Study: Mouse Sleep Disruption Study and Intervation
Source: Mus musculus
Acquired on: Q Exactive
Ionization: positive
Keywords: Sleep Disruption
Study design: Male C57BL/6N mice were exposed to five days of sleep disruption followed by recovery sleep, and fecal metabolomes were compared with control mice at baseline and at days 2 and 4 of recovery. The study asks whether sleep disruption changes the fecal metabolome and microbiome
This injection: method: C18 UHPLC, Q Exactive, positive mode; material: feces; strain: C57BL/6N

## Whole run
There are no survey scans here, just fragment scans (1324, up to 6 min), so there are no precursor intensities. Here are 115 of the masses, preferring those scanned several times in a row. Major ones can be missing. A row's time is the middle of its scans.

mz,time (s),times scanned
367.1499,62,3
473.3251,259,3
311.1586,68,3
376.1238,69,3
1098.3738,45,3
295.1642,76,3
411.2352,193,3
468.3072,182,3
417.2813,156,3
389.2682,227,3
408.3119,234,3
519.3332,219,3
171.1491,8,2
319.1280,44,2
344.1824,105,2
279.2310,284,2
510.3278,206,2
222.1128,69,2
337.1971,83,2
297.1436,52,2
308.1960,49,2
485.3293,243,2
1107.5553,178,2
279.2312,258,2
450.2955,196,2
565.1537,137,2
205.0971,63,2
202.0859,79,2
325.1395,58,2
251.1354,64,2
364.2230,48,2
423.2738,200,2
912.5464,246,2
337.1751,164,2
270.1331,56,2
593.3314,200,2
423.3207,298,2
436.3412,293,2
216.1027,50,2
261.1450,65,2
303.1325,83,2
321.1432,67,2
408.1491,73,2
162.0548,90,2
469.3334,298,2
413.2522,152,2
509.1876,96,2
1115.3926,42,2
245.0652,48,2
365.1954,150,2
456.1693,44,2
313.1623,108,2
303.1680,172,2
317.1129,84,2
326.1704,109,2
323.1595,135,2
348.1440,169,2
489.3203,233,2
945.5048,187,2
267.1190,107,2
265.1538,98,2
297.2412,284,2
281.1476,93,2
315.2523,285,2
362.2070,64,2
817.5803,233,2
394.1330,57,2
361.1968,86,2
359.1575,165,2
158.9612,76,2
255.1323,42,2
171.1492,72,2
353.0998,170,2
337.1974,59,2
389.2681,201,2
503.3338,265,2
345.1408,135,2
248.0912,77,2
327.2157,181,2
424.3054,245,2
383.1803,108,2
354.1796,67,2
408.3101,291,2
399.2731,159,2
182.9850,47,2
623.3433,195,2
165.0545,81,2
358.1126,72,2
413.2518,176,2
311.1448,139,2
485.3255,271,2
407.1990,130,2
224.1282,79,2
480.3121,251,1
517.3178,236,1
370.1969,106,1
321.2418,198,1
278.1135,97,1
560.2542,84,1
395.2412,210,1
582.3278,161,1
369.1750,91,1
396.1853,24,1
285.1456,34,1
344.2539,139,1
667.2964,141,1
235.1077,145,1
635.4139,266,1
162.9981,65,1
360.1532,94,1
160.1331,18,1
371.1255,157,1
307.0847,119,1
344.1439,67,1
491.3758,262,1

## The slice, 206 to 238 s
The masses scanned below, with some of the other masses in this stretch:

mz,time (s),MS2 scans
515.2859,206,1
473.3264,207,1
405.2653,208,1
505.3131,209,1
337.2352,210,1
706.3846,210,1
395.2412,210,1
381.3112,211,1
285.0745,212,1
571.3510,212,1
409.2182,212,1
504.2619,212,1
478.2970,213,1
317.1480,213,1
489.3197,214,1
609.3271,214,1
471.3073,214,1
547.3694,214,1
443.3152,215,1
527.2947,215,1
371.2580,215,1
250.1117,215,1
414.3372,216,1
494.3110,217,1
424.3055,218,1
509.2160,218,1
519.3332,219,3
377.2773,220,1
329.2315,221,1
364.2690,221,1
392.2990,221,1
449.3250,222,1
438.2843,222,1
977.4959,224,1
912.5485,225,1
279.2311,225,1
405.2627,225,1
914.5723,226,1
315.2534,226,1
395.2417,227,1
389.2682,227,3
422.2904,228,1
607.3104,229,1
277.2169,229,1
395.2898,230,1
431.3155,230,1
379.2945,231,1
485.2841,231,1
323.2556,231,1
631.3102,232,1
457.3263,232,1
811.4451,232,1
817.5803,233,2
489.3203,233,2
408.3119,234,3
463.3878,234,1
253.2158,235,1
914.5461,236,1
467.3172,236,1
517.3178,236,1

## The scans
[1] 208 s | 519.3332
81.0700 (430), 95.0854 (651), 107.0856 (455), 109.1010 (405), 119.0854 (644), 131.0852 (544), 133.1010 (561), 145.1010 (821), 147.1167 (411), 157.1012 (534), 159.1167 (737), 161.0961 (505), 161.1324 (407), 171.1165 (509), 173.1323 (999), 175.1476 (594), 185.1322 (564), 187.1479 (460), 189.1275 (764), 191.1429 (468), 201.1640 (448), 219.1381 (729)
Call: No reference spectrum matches. Formula: undetermined. Fragments with one fitting formula: 173.1323 C13H17+, 171.1165 C13H15+, 161.1324 C12H17+, 159.1167 C12H15+, 157.1012 C12H13+, 147.1167 C11H15+, 145.1010 C11H13+, 133.1010 C10H13+, 131.0852 C10H11+, 119.0854 C9H11+, 109.1010 C8H13+, 107.0856 C8H11+, 95.0854 C7H11+, 81.0700 C6H9+.

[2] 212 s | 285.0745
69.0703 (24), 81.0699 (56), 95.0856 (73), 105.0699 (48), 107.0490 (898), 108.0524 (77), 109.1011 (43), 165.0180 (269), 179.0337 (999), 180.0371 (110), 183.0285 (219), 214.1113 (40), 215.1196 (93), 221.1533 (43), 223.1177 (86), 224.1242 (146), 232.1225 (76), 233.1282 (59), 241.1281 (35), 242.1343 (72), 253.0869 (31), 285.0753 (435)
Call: Ion formula C16H13O5+; adduct and structure open. Confidence 0.96.
Structure candidates, most likely first:
  O=C1c2ccc3c(c2OC1Cc1ccc(O)cc1)OCO3 as [M+H]+, p=7%
  O=C1c2c(cc(O)c(O)c2O)OCC1Cc1ccc(O)cc1 as [M+H-H2O]+, p=4%
  none of these, p=89%
Annotated peaks:
  105.0699 C8H9+
  107.0490 C7H7O+
  165.0180 C8H5O4+
  179.0337 C9H7O4+
  183.0285 C8H7O5+
  285.0753 C16H13O5+ precursor

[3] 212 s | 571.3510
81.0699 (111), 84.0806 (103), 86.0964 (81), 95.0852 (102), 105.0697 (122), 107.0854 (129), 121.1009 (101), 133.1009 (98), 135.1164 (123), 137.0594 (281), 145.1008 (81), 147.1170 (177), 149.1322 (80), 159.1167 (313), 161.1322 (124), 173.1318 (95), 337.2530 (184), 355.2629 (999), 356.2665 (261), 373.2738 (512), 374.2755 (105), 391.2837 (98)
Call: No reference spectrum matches. Formula: undetermined. Fragments with one fitting formula: 161.1322 C12H17+, 159.1167 C12H15+, 149.1322 C11H17+, 147.1170 C11H15+, 145.1008 C11H13+, 135.1164 C10H15+, 133.1009 C10H13+, 121.1009 C9H13+, 107.0854 C8H11+, 105.0697 C8H9+, 95.0852 C7H11+, 86.0964 C5H12N+, 84.0806 C5H10N+, 81.0699 C6H9+.

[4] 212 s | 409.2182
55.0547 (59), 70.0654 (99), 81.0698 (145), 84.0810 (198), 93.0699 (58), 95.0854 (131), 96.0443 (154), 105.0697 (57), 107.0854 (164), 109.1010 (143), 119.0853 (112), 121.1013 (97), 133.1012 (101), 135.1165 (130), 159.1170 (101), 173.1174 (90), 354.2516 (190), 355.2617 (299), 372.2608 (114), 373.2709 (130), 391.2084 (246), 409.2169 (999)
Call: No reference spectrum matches. Formula: undetermined. Neutral losses: H2O to 391.2084. Fragments with one fitting formula: 159.1170 C12H15+, 135.1165 C10H15+, 133.1012 C10H13+, 121.1013 C9H13+, 119.0853 C9H11+, 109.1010 C8H13+, 107.0854 C8H11+, 105.0697 C8H9+, 95.0854 C7H11+, 93.0699 C7H9+, 84.0810 C5H10N+, 81.0698 C6H9+, 70.0654 C4H8N+, 55.0547 C4H7+.

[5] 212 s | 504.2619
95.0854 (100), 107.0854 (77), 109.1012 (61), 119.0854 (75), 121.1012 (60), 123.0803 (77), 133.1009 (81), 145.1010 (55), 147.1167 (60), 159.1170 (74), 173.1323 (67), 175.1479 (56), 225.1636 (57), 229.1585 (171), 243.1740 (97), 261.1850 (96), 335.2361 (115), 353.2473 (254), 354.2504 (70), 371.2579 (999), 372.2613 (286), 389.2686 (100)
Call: Ion formula C24H42NO8S+; adduct and structure open.

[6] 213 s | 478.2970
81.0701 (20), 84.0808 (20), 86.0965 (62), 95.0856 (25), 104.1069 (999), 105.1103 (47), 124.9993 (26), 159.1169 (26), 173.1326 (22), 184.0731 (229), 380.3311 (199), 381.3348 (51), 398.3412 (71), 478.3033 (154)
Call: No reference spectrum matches. Formula candidates: C27H44NO4S+, score 0.52. Assuming C27H44NO4S+: fragments: 398.3412 C27H44NO+, 380.3311 C27H42N+, 104.1069 C5H14NO+, 86.0965 C5H12N+.

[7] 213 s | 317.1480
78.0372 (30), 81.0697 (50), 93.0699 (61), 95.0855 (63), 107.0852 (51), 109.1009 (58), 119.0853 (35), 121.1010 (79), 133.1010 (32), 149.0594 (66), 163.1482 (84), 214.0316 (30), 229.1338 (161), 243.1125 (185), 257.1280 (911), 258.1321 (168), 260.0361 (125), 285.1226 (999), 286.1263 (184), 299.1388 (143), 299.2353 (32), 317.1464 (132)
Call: Ion C17H21N2O4+, likely [M+H]+ of C17H20N2O4; structure open. Confidence 0.84.
Annotated peaks:
  81.0697 C6H9+
  93.0699 C7H9+
  95.0855 C7H11+
  107.0852 C8H11+
  109.1009 C8H13+
  121.1010 C9H13+
  149.0594 C9H9O2+
  229.1338 C14H17N2O+
  243.1125 C14H15N2O2+
  257.1280 C15H17N2O2+
  285.1226 C16H17N2O3+
  299.1388 C17H19N2O3+
  317.1464 C17H21N2O4+ precursor

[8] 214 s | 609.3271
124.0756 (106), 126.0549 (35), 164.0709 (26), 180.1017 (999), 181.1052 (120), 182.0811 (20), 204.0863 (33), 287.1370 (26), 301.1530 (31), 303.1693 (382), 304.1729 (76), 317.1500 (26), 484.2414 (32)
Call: Ion C33H45N4O7+, likely [M+H]+ of C33H44N4O7; structure open. Confidence 0.87.
Annotated peaks:
  124.0756 C7H10NO+
  180.1017 C10H14NO2+
  303.1693 C17H23N2O3+

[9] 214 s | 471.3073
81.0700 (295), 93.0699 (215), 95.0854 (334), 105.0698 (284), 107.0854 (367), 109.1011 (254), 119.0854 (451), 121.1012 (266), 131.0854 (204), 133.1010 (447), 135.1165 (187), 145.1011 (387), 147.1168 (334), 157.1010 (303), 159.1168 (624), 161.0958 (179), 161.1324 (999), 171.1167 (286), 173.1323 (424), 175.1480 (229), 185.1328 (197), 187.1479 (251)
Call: Ion C29H43O5+, likely [M+H]+ of C29H42O5; structure open. Confidence 0.86.
Annotated peaks:
  81.0700 C6H9+
  93.0699 C7H9+
  95.0854 C7H11+
  105.0698 C8H9+
  107.0854 C8H11+
  109.1011 C8H13+
  119.0854 C9H11+
  121.1012 C9H13+
  131.0854 C10H11+
  133.1010 C10H13+
  135.1165 C10H15+
  145.1011 C11H13+
  147.1168 C11H15+
  157.1010 C12H13+
  159.1168 C12H15+
  161.0958 C11H13O+
  161.1324 C12H17+
  171.1167 C13H15+
  173.1323 C13H17+
  175.1480 C13H19+
  185.1328 C14H17+
  187.1479 C14H19+

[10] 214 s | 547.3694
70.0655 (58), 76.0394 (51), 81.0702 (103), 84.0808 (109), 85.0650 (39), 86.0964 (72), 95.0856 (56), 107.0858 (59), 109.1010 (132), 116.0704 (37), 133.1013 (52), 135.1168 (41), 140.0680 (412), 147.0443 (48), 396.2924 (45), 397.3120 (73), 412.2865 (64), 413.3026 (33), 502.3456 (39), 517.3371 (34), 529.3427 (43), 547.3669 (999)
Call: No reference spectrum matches. Formula: undetermined. Fragments with one fitting formula: 135.1168 C10H15+, 133.1013 C10H13+, 116.0704 C5H10NO2+, 109.1010 C8H13+, 107.0858 C8H11+, 95.0856 C7H11+, 86.0964 C5H12N+, 84.0808 C5H10N+, 81.0702 C6H9+, 76.0394 C2H6NO2+, 70.0655 C4H8N+.

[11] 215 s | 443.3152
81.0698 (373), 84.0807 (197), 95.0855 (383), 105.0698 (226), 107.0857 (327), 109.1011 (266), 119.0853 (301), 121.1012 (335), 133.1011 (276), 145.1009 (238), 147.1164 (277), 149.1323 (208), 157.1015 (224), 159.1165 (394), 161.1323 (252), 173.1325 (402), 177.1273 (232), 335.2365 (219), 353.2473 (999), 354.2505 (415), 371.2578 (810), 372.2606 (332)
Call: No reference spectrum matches. Formula: undetermined. Fragments with one fitting formula: 173.1325 C13H17+, 161.1323 C12H17+, 159.1165 C12H15+, 157.1015 C12H13+, 149.1323 C11H17+, 147.1164 C11H15+, 145.1009 C11H13+, 133.1011 C10H13+, 121.1012 C9H13+, 119.0853 C9H11+, 109.1011 C8H13+, 107.0857 C8H11+, 105.0698 C8H9+, 95.0855 C7H11+, 84.0807 C5H10N+, 81.0698 C6H9+.

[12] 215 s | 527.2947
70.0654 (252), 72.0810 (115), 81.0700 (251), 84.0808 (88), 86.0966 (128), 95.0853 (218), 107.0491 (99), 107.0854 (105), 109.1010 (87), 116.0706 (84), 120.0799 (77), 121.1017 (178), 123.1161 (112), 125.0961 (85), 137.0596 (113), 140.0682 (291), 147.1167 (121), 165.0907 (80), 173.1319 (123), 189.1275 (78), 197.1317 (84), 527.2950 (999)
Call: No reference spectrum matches. Formula: undetermined. Fragments with one fitting formula: 173.1319 C13H17+, 147.1167 C11H15+, 123.1161 C9H15+, 121.1017 C9H13+, 116.0706 C5H10NO2+, 109.1010 C8H13+, 107.0854 C8H11+, 95.0853 C7H11+, 86.0966 C5H12N+, 84.0808 C5H10N+, 81.0700 C6H9+, 72.0810 C4H10N+, 70.0654 C4H8N+.

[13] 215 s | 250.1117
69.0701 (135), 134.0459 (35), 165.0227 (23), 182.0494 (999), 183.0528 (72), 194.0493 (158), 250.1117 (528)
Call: Tentatively N-(3-methylbut-2-enyl)-2-methylsulfanyl-7H-purin-6-amine, CSc1nc(NCC=C(C)C)c2[nH]cnc2n1 (C11H15N5S, [M+H]+). Confidence 0.62.
Structure candidates for C11H15N5S [M+H]+, most likely first:
  N-(3-methylbut-2-enyl)-2-methylsulfanyl-7H-purin-6-amine, CSc1nc(NCC=C(C)C)c2[nH]cnc2n1, p=62%
  none of these, p=38%
Annotated peaks:
  69.0701 C5H9+
  182.0494 C6H8N5S+
  194.0493 C7H8N5S+
  250.1117 C11H16N5S+ precursor

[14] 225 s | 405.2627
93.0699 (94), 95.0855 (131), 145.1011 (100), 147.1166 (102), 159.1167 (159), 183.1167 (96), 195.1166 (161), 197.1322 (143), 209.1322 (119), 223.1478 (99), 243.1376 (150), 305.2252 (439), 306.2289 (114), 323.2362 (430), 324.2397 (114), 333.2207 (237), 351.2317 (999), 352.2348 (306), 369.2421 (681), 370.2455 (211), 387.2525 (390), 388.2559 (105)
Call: Neutral formula C24H36O5 ([M+H]+); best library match 3a-7,12-diketo-cholanic-acid, SMILES CC(CCC(=O)O)C1CCC2C3C(=O)CC4CC(O)CCC4(C)C3CC(=O)C12C. A positional isomer or stereoisomer could give the same spectrum.
Annotated peaks:
  145.1011 C11H13+
  147.1166 C11H15+
  159.1167 C12H15+
  183.1167 C14H15+
  195.1166 C15H15+
  197.1322 C15H17+
  209.1322 C16H17+
  243.1376 C16H19O2+
  305.2252 C23H29+
  323.2362 C23H31O+
  333.2207 C24H29O+
  351.2317 C24H31O2+
  369.2421 C24H33O3+
  387.2525 C24H35O4+

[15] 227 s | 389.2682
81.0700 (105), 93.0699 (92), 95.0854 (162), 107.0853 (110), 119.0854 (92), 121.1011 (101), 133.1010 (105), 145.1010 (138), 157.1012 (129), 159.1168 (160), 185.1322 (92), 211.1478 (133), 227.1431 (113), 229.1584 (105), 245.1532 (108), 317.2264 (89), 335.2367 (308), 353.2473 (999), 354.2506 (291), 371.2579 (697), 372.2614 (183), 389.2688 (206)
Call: Putatively 3alpha,6beta,7beta,12alpha-Tetrahydroxy-5beta-cholan-24-oic Acid (C24H40O6, [M+H-2H2O]+): C1CC(C(C)CCC(=O)O)C2(C)C(O)CC3C(C(O)C(O)C4CC(O)CCC43C)C12 The spectrum does not separate it from 1beta-Hydroxycholic acid (CC(CCC(=O)O)C1CCC2C3C(O)CC4CC(O)CC(O)C4(C)C3CC(O)C12C).
Annotated peaks:
  95.0854 C7H11+
  107.0853 C8H11+
  119.0854 C9H11+
  133.1010 C10H13+
  145.1010 C11H13+
  157.1012 C12H13+
  159.1168 C12H15+
  185.1322 C14H17+
  211.1478 C16H19+
  227.1431 C16H19O+
  229.1584 C16H21O+
  245.1532 C16H21O2+
  317.2264 C24H29+
  335.2367 C24H31O+
  353.2473 C24H33O2+
  371.2579 C24H35O3+
  389.2688 C24H37O4+ precursor

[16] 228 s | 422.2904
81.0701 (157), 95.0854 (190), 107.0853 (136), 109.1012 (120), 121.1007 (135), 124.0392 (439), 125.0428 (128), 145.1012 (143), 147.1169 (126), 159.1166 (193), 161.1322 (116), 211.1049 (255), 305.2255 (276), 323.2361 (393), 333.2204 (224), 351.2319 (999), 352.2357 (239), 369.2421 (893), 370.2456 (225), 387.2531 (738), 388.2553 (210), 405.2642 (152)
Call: Appears at about the same time as scan 14, and together they fit one molecule, C24H36O5, as [M+H]+ there and [M+NH4]+ here. The ion is then C24H40NO5+.
Annotated peaks:
  81.0701 C6H9+
  95.0854 C7H11+
  107.0853 C8H11+
  109.1012 C8H13+
  121.1007 C9H13+
  145.1012 C11H13+
  147.1169 C11H15+
  159.1166 C12H15+
  161.1322 C12H17+
  305.2255 C23H29+
  323.2361 C23H31O+
  333.2204 C24H29O+
  351.2319 C24H31O2+
  369.2421 C24H33O3+
  387.2531 C24H35O4+
  405.2642 C24H37O5+

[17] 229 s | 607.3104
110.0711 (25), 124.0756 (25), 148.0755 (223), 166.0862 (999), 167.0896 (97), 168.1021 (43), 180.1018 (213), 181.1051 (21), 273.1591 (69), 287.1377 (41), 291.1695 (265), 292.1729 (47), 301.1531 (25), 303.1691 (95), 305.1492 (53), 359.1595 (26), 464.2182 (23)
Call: Ion formula C33H43N4O7+; adduct and structure open. Confidence 0.97.
Annotated peaks:
  148.0755 C9H10NO+
  166.0862 C9H12NO2+
  168.1021 C9H14NO2+
  180.1018 C10H14NO2+
  273.1591 C16H21N2O2+
  287.1377 C16H19N2O3+
  291.1695 C16H23N2O3+
  303.1691 C17H23N2O3+
  305.1492 C16H21N2O4+

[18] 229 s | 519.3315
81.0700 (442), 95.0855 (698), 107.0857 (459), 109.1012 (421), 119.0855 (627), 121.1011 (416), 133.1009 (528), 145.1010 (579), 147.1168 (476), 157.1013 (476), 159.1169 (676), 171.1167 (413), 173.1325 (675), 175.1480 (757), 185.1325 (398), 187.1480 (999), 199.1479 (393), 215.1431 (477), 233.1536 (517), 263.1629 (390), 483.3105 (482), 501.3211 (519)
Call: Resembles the [M+H]+ spectrum of 9-acetyl-17-hydroxy-10,14-dimethyl-20-oxahexacyclo[11.9.0.0<2,10>.0<4,9>.0<14, 19>.0<19,21>]docosane (CC(=O)C12CCCCC1CC1C3CC4OC45CC(O)CCC5(C)C3CCC12C, m/z 387.2894); the precursor differs by +C5H8O4. (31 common, 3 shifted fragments) Formula C30H46O7, [M+H]+. The formula is firmer than the structure.
Annotated peaks:
  81.0700 C6H9+
  95.0855 C7H11+
  107.0857 C8H11+
  109.1012 C8H13+
  119.0855 C9H11+
  121.1011 C9H13+
  133.1009 C10H13+
  145.1010 C11H13+
  147.1168 C11H15+
  157.1013 C12H13+
  159.1169 C12H15+
  171.1167 C13H15+
  173.1325 C13H17+
  175.1480 C13H19+
  185.1325 C14H17+
  187.1480 C14H19+
  199.1479 C15H19+
  483.3105 C30H43O5+
  501.3211 C30H45O6+

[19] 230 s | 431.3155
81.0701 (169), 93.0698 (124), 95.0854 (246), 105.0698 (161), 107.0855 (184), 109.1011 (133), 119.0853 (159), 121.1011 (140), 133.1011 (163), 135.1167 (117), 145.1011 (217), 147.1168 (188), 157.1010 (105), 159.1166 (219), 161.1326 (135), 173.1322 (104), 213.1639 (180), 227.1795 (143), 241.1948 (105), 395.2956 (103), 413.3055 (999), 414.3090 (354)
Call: CC(CCCC(CO)C(=O)O)C1CCC2C3C(O)CC4CC(O)CCC4(C)C3CC(O)C12C or a close isomer (C27H46O6, [M+H-2H2O]+). Confidence 0.90. Likely class: Steroids and steroid derivatives.
Structure candidates for C27H46O6 [M+H-2H2O]+, most likely first:
  CC(CCCC(CO)C(=O)O)C1CCC2C3C(O)CC4CC(O)CCC4(C)C3CC(O)C12C, p=32%
  CC(CCC(O)C(C)C(=O)O)C1CCC2C3C(O)CC4CC(O)CCC4(C)C3CC(O)C12C, p=7%
  CC(CC(O)CC(C)C1CCC2C3C(O)CC4CC(O)CCC4(C)C3CC(O)C12C)C(=O)O, p=4%
  none of these, p=57%
Annotated peaks:
  81.0701 C6H9+
  93.0698 C7H9+
  95.0854 C7H11+
  105.0698 C8H9+
  107.0855 C8H11+
  109.1011 C8H13+
  119.0853 C9H11+
  121.1011 C9H13+
  133.1011 C10H13+
  135.1167 C10H15+
  145.1011 C11H13+
  147.1168 C11H15+
  157.1010 C12H13+
  159.1166 C12H15+
  161.1326 C12H17+
  173.1322 C13H17+
  213.1639 C16H21+
  227.1795 C17H23+
  241.1948 C18H25+
  395.2956 C27H39O2+
  413.3055 C27H41O3+

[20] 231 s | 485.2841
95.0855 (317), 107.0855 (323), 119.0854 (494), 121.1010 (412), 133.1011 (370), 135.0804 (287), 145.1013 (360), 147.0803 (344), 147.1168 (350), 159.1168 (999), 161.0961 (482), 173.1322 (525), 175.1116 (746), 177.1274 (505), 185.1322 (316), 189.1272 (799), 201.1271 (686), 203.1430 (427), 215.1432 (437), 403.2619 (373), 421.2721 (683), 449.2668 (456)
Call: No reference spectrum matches. Formula candidates: C24H41N2O8+, score 0.51. The first would be C24H40N2O8 as [M+H]+. Assuming C24H41N2O8+: assigned product ions: 449.2668 C24H37N2O6+, 421.2721 C23H37N2O5+, 215.1432 C15H19O+, 203.1430 C14H19O+, 201.1271 C14H17O+, 189.1272 C13H17O+, 185.1322 C14H17+, 177.1274 C12H17O+, 175.1116 C12H15O+, 173.1322 C13H17+, 161.0961 C11H13O+, 159.1168 C12H15+, 147.1168 C11H15+, 147.0803 C10H11O+, 145.1013 C11H13+, 135.0804 C9H11O+, 133.1011 C10H13+, 121.1010 C9H13+, 119.0854 C9H11+, 107.0855 C8H11+, 95.0855 C7H11+.

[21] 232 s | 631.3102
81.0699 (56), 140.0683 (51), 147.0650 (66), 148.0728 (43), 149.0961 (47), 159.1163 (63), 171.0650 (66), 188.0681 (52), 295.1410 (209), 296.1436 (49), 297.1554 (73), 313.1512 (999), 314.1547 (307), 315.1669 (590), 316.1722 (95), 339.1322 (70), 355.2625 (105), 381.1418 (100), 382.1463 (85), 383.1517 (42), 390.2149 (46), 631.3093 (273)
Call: Best ion formula, uncertain: C33H44N4NaO7+. Confidence 0.63.
Annotated peaks:
  81.0699 C6H9+
  140.0683 C5H11NNaO2+
  148.0728 C7H11NNaO+
  149.0961 C10H13O+
  159.1163 C12H15+
  188.0681 C9H11NNaO2+
  631.3093 C33H44N4NaO7+ precursor

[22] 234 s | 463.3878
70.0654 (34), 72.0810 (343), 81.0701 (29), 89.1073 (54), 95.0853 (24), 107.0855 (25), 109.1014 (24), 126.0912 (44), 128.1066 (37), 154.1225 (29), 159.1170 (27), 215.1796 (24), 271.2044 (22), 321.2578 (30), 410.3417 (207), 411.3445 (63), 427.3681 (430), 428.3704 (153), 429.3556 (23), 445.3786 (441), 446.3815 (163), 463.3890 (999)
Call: Ion C28H51N2O3+, likely [M+H]+ of C28H50N2O3; structure open. Confidence 0.98.
Annotated peaks:
  70.0654 C4H8N+
  72.0810 C4H10N+
  81.0701 C6H9+
  89.1073 C4H13N2+
  95.0853 C7H11+
  107.0855 C8H11+
  109.1014 C8H13+
  126.0912 C7H12NO+
  128.1066 C7H14NO+
  154.1225 C9H16NO+
  159.1170 C12H15+
  215.1796 C16H23+
  410.3417 C28H44NO+
  427.3681 C28H47N2O+
  445.3786 C28H49N2O2+
  463.3890 C28H51N2O3+ precursor

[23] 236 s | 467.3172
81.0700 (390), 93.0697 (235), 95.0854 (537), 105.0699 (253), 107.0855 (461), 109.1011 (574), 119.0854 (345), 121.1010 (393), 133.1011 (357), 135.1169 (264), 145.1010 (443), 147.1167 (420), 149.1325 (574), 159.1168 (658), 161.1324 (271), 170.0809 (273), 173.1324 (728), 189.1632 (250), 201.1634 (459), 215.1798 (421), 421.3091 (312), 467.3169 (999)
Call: Level 3: related to the [M+H-H2O]+ ion of enoxolone, CC1(C(=O)O)CCC2(C)CCC3(C)C(=CC(=O)C4C5(C)CCC(O)C(C)(C)C5CCC43C)C2C1, with +O -H2 (+13.9793 Da). (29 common, 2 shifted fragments) Ion formula C30H43O4+. Treat the relationship as a lead only.
Annotated peaks:
  81.0700 C6H9+
  93.0697 C7H9+
  95.0854 C7H11+
  105.0699 C8H9+
  107.0855 C8H11+
  109.1011 C8H13+
  119.0854 C9H11+
  121.1010 C9H13+
  133.1011 C10H13+
  135.1169 C10H15+
  145.1010 C11H13+
  147.1167 C11H15+
  149.1325 C11H17+
  159.1168 C12H15+
  161.1324 C12H17+
  173.1324 C13H17+
  189.1632 C14H21+
  201.1634 C15H21+
  421.3091 C29H41O2+
  467.3169 C30H43O4+ precursor

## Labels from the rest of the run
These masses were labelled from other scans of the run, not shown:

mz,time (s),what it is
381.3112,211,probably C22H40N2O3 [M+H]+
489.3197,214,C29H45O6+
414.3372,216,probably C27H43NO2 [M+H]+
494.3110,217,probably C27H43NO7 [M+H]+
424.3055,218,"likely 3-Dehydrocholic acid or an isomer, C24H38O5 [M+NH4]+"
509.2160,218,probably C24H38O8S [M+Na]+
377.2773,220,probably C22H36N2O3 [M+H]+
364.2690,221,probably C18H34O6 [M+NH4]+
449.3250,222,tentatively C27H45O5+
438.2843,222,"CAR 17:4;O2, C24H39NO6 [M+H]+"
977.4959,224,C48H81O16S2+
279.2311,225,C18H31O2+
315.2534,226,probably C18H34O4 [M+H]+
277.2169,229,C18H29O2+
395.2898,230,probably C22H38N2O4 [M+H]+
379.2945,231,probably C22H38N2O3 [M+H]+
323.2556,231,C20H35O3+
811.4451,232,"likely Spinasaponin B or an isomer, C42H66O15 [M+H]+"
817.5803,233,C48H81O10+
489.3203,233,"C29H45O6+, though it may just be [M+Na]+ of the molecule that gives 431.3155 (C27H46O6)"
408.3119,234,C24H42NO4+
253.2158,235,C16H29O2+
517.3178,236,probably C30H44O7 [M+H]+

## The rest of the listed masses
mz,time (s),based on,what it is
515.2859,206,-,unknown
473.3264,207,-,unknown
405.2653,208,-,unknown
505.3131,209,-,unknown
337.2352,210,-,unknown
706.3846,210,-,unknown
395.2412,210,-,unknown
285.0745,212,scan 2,C16H13O5+
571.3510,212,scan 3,unknown
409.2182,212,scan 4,unknown
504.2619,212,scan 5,probably C24H42NO8S+
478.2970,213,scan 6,unknown
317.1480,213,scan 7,probably C17H20N2O4 [M+H]+
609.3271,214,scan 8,probably C33H44N4O7 [M+H]+
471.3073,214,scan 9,probably C29H42O5 [M+H]+
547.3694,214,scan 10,unknown
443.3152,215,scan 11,unknown
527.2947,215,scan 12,unknown
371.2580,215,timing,probably [M+H-2H2O]+ of the molecule that gives 424.3055 (likely 3-Dehydrocholic acid or an isomer)
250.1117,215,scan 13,"tentatively N-(3-methylbut-2-enyl)-2-methylsulfanyl-7H-purin-6-amine, C11H15N5S [M+H]+"
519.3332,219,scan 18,probably C30H46O7 [M+H]+
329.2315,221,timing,probably [M+H-H2O]+ of the molecule that gives 364.2690 (C18H34O6)
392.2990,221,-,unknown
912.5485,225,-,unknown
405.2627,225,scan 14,"putatively 3a-7,12-diketo-cholanic-acid, C24H36O5 [M+H]+"
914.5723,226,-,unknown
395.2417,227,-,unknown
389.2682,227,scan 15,"putatively 3alpha,6beta,7beta,12alpha-Tetrahydroxy-5beta-cholan-24-oic Acid or an isomer, C24H40O6 [M+H-2H2O]+"
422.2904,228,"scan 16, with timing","probably [M+NH4]+ of the molecule that gives 405.2627 (putatively 3a-7,12-diketo-cholanic-acid)"
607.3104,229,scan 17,C33H43N4O7+
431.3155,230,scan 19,"CC(CCCC(CO)C(=O)O)C1CCC2C3C(O)CC4CC(O)CCC4(C)C3CC(O)C12C or an isomer, C27H46O6 [M+H-2H2O]+"
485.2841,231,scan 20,unknown
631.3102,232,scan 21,tentatively C33H44N4NaO7+
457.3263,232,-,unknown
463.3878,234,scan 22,probably C28H50N2O3 [M+H]+
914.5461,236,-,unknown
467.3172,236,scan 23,C30H43O4+

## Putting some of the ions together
- At 218 s, 2 masses probably come from one molecule, likely 3-Dehydrocholic acid or an isomer (C24H38O5): 424.3055 [M+NH4]+ and 371.2580 [M+H-2H2O]+.
- At 221 s, 2 masses probably come from one molecule, C18H34O6: 364.2690 [M+NH4]+ and 329.2315 [M+H-H2O]+.
- At 225 s, 2 masses probably come from one molecule, putatively 3a-7,12-diketo-cholanic-acid (C24H36O5): 405.2627 [M+H]+ and 422.2904 [M+NH4]+.